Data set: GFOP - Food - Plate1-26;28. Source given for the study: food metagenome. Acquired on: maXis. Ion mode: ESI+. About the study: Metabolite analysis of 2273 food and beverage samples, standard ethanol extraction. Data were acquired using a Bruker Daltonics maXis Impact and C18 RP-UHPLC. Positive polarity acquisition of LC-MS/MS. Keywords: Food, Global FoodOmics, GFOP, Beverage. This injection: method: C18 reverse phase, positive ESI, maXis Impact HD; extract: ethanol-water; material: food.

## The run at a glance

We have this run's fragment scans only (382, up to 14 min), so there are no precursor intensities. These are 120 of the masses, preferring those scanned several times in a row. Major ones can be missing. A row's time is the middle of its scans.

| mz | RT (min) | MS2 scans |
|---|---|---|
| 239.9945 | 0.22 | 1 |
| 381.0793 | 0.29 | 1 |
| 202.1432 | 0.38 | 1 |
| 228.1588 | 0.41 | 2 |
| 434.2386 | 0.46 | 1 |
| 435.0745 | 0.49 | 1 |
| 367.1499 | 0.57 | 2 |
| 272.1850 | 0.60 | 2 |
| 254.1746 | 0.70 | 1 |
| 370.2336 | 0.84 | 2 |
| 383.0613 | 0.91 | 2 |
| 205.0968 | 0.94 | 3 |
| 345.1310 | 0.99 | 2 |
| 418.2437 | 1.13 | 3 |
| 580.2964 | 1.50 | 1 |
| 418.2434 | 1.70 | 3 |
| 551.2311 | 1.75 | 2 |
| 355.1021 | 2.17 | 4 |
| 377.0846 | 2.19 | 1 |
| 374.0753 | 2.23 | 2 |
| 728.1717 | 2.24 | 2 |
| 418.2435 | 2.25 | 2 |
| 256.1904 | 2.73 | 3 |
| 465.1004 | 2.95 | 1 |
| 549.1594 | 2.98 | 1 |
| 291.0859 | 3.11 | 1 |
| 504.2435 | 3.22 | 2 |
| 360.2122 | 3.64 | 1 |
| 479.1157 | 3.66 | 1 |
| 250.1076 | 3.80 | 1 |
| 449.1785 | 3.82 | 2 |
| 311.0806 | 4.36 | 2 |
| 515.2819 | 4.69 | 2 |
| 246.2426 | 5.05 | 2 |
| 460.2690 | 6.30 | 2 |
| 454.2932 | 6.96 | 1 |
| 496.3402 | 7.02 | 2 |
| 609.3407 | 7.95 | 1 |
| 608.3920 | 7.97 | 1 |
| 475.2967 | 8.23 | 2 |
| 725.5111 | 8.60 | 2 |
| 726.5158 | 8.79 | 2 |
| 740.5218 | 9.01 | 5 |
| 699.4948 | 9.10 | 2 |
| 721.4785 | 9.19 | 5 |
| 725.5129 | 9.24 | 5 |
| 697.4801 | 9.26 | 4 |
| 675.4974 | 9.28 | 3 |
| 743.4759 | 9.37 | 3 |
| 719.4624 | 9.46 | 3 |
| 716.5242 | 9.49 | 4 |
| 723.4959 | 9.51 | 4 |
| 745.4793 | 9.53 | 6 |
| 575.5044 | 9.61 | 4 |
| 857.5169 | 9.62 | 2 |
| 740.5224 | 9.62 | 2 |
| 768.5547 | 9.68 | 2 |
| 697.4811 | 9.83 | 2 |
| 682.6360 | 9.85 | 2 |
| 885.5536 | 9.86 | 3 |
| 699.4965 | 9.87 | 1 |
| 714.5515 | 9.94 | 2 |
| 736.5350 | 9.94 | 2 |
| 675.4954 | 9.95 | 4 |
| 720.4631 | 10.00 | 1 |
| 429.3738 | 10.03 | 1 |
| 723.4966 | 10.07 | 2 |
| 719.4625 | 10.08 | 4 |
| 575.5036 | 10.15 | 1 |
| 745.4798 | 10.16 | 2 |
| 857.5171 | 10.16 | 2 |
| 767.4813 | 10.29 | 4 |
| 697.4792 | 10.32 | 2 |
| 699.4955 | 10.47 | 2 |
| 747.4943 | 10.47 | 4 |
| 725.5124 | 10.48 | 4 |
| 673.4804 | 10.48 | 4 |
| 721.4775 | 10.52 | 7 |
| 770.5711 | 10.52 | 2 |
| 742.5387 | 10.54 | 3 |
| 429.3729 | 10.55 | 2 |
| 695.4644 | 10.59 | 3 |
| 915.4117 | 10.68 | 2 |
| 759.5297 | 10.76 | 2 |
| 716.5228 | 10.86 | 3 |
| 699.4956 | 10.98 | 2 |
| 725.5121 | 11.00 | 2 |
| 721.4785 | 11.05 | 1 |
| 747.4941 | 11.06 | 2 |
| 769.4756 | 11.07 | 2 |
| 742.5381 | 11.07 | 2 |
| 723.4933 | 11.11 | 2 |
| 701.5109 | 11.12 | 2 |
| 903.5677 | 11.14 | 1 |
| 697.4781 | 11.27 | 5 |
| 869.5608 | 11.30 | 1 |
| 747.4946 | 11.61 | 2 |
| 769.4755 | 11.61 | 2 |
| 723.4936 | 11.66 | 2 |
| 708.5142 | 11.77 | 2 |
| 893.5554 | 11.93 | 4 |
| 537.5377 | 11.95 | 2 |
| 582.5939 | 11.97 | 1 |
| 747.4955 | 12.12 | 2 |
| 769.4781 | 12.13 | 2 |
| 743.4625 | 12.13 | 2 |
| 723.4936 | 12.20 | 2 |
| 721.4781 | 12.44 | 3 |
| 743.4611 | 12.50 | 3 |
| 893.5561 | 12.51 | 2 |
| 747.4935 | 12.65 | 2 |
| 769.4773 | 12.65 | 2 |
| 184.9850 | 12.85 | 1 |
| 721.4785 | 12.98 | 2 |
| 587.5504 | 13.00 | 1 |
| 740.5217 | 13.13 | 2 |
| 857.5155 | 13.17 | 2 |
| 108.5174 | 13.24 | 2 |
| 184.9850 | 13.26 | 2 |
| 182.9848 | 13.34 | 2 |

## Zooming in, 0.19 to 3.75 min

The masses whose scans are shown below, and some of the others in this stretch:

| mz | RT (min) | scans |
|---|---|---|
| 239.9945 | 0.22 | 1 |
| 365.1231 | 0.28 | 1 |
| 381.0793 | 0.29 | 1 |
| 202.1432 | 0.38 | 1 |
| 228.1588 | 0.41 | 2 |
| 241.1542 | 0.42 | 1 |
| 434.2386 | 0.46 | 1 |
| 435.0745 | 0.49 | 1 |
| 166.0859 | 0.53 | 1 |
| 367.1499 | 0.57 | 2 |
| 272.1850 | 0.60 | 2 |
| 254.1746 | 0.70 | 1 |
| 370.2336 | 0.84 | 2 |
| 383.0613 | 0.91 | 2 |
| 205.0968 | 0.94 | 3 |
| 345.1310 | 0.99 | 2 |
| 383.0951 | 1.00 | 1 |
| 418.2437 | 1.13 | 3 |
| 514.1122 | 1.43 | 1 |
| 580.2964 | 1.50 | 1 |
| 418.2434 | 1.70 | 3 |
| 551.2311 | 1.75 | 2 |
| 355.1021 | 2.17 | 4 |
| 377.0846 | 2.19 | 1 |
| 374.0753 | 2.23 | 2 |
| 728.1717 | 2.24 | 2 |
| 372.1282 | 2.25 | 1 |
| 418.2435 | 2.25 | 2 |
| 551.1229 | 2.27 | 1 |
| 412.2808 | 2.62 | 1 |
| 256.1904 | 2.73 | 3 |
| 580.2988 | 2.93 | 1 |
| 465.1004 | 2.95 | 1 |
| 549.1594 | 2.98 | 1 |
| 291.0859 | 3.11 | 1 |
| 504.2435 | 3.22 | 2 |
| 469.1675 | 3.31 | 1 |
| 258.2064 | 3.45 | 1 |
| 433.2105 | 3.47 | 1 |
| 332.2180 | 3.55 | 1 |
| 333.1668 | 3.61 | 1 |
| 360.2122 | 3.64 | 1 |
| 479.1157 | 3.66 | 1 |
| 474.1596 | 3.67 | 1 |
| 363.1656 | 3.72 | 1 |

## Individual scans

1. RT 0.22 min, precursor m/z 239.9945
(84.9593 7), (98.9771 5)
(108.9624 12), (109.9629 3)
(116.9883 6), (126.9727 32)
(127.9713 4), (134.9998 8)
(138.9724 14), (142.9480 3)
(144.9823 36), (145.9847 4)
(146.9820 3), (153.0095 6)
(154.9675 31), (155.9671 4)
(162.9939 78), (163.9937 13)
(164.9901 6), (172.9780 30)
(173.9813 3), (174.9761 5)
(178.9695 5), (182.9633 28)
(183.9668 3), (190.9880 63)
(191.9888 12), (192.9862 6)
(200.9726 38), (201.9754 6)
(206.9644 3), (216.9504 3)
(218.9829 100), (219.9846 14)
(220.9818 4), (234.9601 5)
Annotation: Likely inorganic or metal-containing ion.

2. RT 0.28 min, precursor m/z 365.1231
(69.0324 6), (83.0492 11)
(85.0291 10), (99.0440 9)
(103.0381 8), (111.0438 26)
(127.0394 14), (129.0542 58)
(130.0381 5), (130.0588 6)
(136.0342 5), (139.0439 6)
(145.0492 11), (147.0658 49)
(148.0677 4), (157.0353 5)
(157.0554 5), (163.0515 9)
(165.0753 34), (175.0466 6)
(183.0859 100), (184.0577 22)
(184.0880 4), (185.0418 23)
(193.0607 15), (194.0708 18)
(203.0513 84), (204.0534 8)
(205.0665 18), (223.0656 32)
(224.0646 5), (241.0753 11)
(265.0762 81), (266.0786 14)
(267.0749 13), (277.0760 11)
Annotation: Low-mass fragments fit 127.0394 C6H7O3+, 103.0381 C4H7O3+, 85.0291 C4H5O2+.

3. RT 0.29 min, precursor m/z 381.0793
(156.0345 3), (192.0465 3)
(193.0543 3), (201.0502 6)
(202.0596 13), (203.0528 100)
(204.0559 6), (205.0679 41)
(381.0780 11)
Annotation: Ion formula C15H18NaO10+; adduct and structure open. This scan alone may not settle the call.
Peaks: 201.0502 C10H10NaO3+; 202.0596 C10H11NaO3+•; 203.0528 C6H12NaO6+; 381.0780 precursor

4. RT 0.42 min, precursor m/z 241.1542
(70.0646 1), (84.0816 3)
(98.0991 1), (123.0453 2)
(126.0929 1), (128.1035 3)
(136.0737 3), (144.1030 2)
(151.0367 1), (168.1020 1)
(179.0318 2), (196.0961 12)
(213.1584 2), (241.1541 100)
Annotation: Ion C12H21N2O3+, likely [M+H]+ of C12H20N2O3; structure open. This scan alone may not settle the call.
Candidates for C12H20N2O3 [M+H]+, with the chance of each: Pirbuterol, CC(C)(C)NCC(O)c1ccc(O)c(CO)n1 10%; none of these 90%
Peaks: 70.0646 C4H8N+; 84.0816 C5H10N+; 168.1020 C9H14NO2+ (C3H7NO lost); 196.0961 C10H14NO3+ (C2H7N lost); 213.1584 C11H21N2O2+ (CO lost); 241.1541 precursor

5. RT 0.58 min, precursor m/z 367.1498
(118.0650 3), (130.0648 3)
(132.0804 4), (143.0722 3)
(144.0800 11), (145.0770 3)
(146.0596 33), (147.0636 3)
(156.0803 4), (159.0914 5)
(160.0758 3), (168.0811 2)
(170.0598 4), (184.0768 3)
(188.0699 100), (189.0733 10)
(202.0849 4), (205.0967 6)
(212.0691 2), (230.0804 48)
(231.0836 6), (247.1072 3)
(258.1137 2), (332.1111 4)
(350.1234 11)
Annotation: Ion C17H23N2O7+, likely [M+H]+ of C17H22N2O7; structure open.
Candidates for C17H22N2O7 [M+H]+, with the chance of each: Tryptophan 2-C-mannoside, NC(Cc1c(C2OC(CO)C(O)C(O)C2O)[nH]c2ccccc12)C(=O)O 29%; 1-beta-D-Glucopyranosyl-L-tryptophan, NC(Cc1cn(C2OC(CO)C(O)C(O)C2O)c2ccccc12)C(=O)O 9%; NC(Cc1c[nH]c2ccccc12)C(=O)OC1C(O)OC(CO)C(O)C1O 4%; none of these 58%
Peaks: 144.0800 C10H10N+; 146.0596 C9H8NO+; 156.0803 C11H10N+; 159.0914 C10H11N2+; 188.0699 C11H10NO2+; 202.0849 C12H12NO2+; 205.0967 C11H13N2O2+; 230.0804 C13H12NO3+; 350.1234 C17H20NO7+ (NH3 lost)

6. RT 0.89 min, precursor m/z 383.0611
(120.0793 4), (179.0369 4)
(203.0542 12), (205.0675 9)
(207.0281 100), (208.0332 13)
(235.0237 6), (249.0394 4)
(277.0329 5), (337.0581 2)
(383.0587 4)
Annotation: Ion C16H15O11+, likely [M+H]+ of C16H14O11; structure open.
Peaks: 203.0542 C8H11O6+; 207.0281 C10H7O5+; 235.0237 C11H7O6+; 277.0329 C13H9O7+; 383.0587 precursor

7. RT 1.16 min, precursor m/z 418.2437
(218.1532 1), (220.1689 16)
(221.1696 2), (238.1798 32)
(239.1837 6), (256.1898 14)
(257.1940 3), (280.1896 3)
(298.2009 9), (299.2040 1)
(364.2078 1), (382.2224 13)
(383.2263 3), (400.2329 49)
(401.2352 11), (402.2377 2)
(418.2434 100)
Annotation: Ion C20H36NO8+, likely [M+H]+ of C20H35NO8; structure open.
Peaks: 220.1689 C14H22NO+; 238.1798 C14H24NO2+; 256.1898 C14H26NO3+; 280.1896 C16H26NO3+; 298.2009 C16H28NO4+; 382.2224 C20H32NO6+ (2 H2O lost); 400.2329 C20H34NO7+ (H2O lost); 418.2434 precursor

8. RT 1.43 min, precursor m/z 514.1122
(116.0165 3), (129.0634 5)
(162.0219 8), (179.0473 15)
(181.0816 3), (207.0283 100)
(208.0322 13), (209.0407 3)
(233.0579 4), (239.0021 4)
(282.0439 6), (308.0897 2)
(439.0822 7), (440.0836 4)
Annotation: Best ion formula, uncertain: C20H24N3O11S+. Class: Carboxylic acids and derivatives.
Peaks: 162.0219 C5H8NO3S+; 207.0283 C10H7O5+; 239.0021 C6H7O10+; 439.0822 C18H19N2O9S+ (C2H5NO2 lost)

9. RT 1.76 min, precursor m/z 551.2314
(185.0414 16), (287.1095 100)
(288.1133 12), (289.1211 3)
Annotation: Best ion formula, uncertain: C22H40NaO14+.
Peaks: 185.0414 C6H10NaO5+; 287.1095 C11H20NaO7+

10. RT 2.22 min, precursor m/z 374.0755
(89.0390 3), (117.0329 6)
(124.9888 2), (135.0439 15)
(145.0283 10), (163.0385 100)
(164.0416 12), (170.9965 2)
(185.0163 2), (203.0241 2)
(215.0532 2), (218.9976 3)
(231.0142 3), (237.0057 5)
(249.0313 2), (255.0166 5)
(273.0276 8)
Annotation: No confident match or formula.

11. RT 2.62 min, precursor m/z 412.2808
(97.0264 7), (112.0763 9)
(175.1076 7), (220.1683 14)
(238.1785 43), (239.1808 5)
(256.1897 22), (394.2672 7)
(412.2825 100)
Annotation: Best ion formula, uncertain: C21H38N3O5+.
Peaks: 97.0264 C3H3N3O+•; 112.0763 C6H10NO+; 175.1076 C7H15N2O3+; 220.1683 C14H22NO+; 238.1785 C14H24NO2+; 256.1897 C14H26NO3+; 394.2672 C21H36N3O4+ (H2O lost); 412.2825 precursor

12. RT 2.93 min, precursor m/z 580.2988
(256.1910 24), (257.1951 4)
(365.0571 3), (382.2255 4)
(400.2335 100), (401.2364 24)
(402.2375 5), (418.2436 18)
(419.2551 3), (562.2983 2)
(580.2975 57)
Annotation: Best ion formula, uncertain: C26H46NO13+.
Peaks: 256.1910 C14H26NO3+; 400.2335 C20H34NO7+; 418.2436 C20H36NO8+; 580.2975 precursor

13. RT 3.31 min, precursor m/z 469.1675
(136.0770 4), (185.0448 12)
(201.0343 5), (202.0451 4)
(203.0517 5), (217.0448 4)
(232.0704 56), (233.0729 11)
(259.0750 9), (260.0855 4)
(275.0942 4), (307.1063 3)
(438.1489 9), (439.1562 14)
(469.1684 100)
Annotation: Tentatively COc1cc(C=CCO)cc(OC)c1OC(CO)COC1OC(CO)C(O)C(O)C1O or a related isomer (C20H30O11, [M+Na]+). Class: Organooxygen compounds.
Peaks: 185.0448 C8H9O5+; 203.0517 C6H12NaO6+; 232.0704 C11H13NaO4+•; 438.1489 C19H27NaO10+•; 439.1562 C19H28NaO10+ (CH2O lost); 469.1684 precursor

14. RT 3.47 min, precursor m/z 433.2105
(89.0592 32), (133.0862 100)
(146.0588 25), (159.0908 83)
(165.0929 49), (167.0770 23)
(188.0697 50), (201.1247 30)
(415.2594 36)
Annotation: Low-mass fragments fit 159.0908 C10H11N2+, 133.0862 C6H13O3+, 89.0592 C4H9O2+.

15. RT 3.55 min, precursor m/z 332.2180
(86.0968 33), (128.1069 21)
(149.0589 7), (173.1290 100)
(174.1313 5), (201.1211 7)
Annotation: Ion C15H30N3O5+, likely [M+H]+ of C15H29N3O5; structure open. Class: Carboxylic acids and derivatives.
Candidates for C15H29N3O5 [M+H]+, with the chance of each: Ser-Ile-Ile, CCC(C)C(NC(=O)C(NC(=O)C(N)CO)C(C)CC)C(=O)O 16%; Ser-Ile-Leu, CCC(C)C(NC(=O)C(N)CO)C(=O)NC(CC(C)C)C(=O)O 10%; Ser-Leu-Leu, CC(C)CC(NC(=O)C(CC(C)C)NC(=O)C(N)CO)C(=O)O 4%; Ser-Leu-Ile, CCC(C)C(NC(=O)C(CC(C)C)NC(=O)C(N)CO)C(=O)O 4%; none of these 66%
Peaks: 86.0968 C5H12N+; 128.1069 C7H14NO+; 149.0589 C9H9O2+; 173.1290 C8H17N2O2+

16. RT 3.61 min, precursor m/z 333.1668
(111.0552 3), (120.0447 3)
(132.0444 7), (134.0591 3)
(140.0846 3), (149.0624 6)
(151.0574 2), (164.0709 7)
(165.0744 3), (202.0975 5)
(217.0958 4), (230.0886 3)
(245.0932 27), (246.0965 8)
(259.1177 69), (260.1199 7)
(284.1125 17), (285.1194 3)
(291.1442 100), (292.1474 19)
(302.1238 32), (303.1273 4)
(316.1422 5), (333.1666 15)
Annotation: Ion C15H21N6O3+, likely [M+H]+ of C15H20N6O3; structure open.
Peaks: 132.0444 C8H6NO+; 164.0709 C9H10NO2+; 202.0975 C11H12N3O+; 217.0958 C12H13N2O2+; 245.0932 C13H13N2O3+ (C2H8N4 lost); 259.1177 C13H15N4O2+ (C2H6N2O lost); 284.1125 C14H14N5O2+; 291.1442 C14H19N4O3+ (CH2N2 lost); 302.1238 C14H16N5O3+ (CH5N lost); 333.1666 precursor

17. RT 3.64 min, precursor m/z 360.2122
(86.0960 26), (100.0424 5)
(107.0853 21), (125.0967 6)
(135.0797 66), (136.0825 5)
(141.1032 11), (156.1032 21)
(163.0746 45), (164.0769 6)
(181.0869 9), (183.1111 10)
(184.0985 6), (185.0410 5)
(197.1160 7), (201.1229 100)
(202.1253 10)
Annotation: Ion C16H30N3O6+, likely [M+H]+ of C16H29N3O6; structure open. Class: Polypeptides. This scan alone may not settle the call.
Candidates for C16H29N3O6 [M+H]+, with the chance of each: Asp-Ile-Ile, CCC(C)C(NC(=O)C(NC(=O)C(N)CC(=O)O)C(C)CC)C(=O)O 10%; Asp-Leu-Ile, CCC(C)C(NC(=O)C(CC(C)C)NC(=O)C(N)CC(=O)O)C(=O)O 7%; Asp-Leu-Leu, CC(C)CC(NC(=O)C(CC(C)C)NC(=O)C(N)CC(=O)O)C(=O)O 7%; Asp-Ile-Leu, CCC(C)C(NC(=O)C(N)CC(=O)O)C(=O)NC(CC(C)C)C(=O)O 7%; none of these 69%
Peaks: 86.0960 C5H12N+; 107.0853 C8H11+; 125.0967 C8H13O+; 135.0797 C9H11O+; 163.0746 C10H11O2+; 183.1111 C9H15N2O2+; 197.1160 C11H17O3+; 201.1229 C9H17N2O3+

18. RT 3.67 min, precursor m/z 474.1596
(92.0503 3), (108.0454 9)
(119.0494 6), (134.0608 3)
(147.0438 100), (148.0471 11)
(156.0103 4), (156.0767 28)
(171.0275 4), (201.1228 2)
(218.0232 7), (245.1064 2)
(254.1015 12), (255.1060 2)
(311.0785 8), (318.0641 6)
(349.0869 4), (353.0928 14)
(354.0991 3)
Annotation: Best ion formula, uncertain: C20H28NO12+.
Peaks: 119.0494 C8H7O+; 147.0438 C9H7O2+; 171.0275 C7H7O5+; 254.1015 C12H16NO5+; 318.0641 C8H16NO12+; 353.0928 C12H19NO11+•

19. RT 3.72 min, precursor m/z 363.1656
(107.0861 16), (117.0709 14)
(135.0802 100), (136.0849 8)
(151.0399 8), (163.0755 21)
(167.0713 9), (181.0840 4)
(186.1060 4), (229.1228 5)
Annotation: Best ion formula, uncertain: C16H27O9+.
Peaks: 107.0861 C8H11+; 135.0802 C9H11O+; 163.0755 C10H11O2+; 229.1228 C15H17O2+

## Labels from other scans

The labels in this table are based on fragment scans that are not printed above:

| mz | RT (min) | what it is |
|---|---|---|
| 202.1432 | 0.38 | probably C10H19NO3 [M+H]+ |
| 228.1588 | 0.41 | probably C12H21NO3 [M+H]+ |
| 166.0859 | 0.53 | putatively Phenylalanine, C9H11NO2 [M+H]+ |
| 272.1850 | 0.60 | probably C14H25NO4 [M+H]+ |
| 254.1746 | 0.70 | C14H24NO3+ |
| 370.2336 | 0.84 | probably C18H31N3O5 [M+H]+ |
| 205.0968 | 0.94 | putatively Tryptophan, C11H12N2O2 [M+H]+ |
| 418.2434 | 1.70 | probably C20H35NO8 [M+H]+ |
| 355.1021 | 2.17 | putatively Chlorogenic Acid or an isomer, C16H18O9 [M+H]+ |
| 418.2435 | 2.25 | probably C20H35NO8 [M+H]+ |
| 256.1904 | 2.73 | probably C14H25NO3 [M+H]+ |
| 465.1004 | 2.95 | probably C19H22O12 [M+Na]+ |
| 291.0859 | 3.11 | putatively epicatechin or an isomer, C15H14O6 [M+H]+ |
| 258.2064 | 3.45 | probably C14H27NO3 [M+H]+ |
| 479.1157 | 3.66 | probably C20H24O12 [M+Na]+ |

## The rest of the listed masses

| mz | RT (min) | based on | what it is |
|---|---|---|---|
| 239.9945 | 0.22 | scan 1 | probably an inorganic or metal-containing ion |
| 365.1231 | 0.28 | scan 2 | no label |
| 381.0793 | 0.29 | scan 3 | probably C15H18NaO10+ |
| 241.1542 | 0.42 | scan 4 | probably C12H20N2O3 [M+H]+ |
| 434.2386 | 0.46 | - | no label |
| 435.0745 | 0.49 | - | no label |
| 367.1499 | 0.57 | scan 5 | probably C17H22N2O7 [M+H]+ |
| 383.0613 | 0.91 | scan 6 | probably C16H14O11 [M+H]+ |
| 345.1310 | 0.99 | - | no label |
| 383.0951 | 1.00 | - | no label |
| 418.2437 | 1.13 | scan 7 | probably C20H35NO8 [M+H]+ |
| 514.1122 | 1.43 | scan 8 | tentatively C20H24N3O11S+ |
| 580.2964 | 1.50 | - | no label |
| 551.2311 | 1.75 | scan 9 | tentatively C22H40NaO14+ |
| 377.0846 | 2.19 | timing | probably [M+Na]+ of the molecule that gives 355.1021 (putatively Chlorogenic Acid or an isomer) |
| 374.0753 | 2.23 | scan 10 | no label |
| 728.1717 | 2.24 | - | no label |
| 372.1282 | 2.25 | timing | probably [M+NH4]+ of the molecule that gives 355.1021 (putatively Chlorogenic Acid or an isomer) |
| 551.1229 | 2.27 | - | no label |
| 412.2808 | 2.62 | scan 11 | tentatively C21H38N3O5+ |
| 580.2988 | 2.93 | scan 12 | tentatively C26H46NO13+ |
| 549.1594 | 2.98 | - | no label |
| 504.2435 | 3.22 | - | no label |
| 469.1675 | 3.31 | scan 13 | tentatively COc1cc(C=CCO)cc(OC)c1OC(CO)COC1OC(CO)C(O)C(O)C1O or an isomer, C20H30O11 [M+Na]+ |
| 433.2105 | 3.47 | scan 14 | no label |
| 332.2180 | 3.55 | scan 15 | probably C15H29N3O5 [M+H]+ |
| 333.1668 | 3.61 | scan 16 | probably C15H20N6O3 [M+H]+ |
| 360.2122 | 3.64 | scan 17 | probably C16H29N3O6 [M+H]+ |
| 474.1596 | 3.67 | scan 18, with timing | probably [M+NH4]+ of the molecule that gives 479.1157 (C20H24O12) |
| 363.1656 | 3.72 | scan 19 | tentatively C16H27O9+ |

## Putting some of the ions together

- At 2.17 min, 3 masses probably come from one molecule, putatively Chlorogenic Acid or an isomer (C16H18O9): 355.1021 [M+H]+, 377.0846 [M+Na]+ and 372.1282 [M+NH4]+.
- At 3.66 min, 2 masses probably come from one molecule, C20H24O12: 479.1157 [M+Na]+ and 474.1596 [M+NH4]+.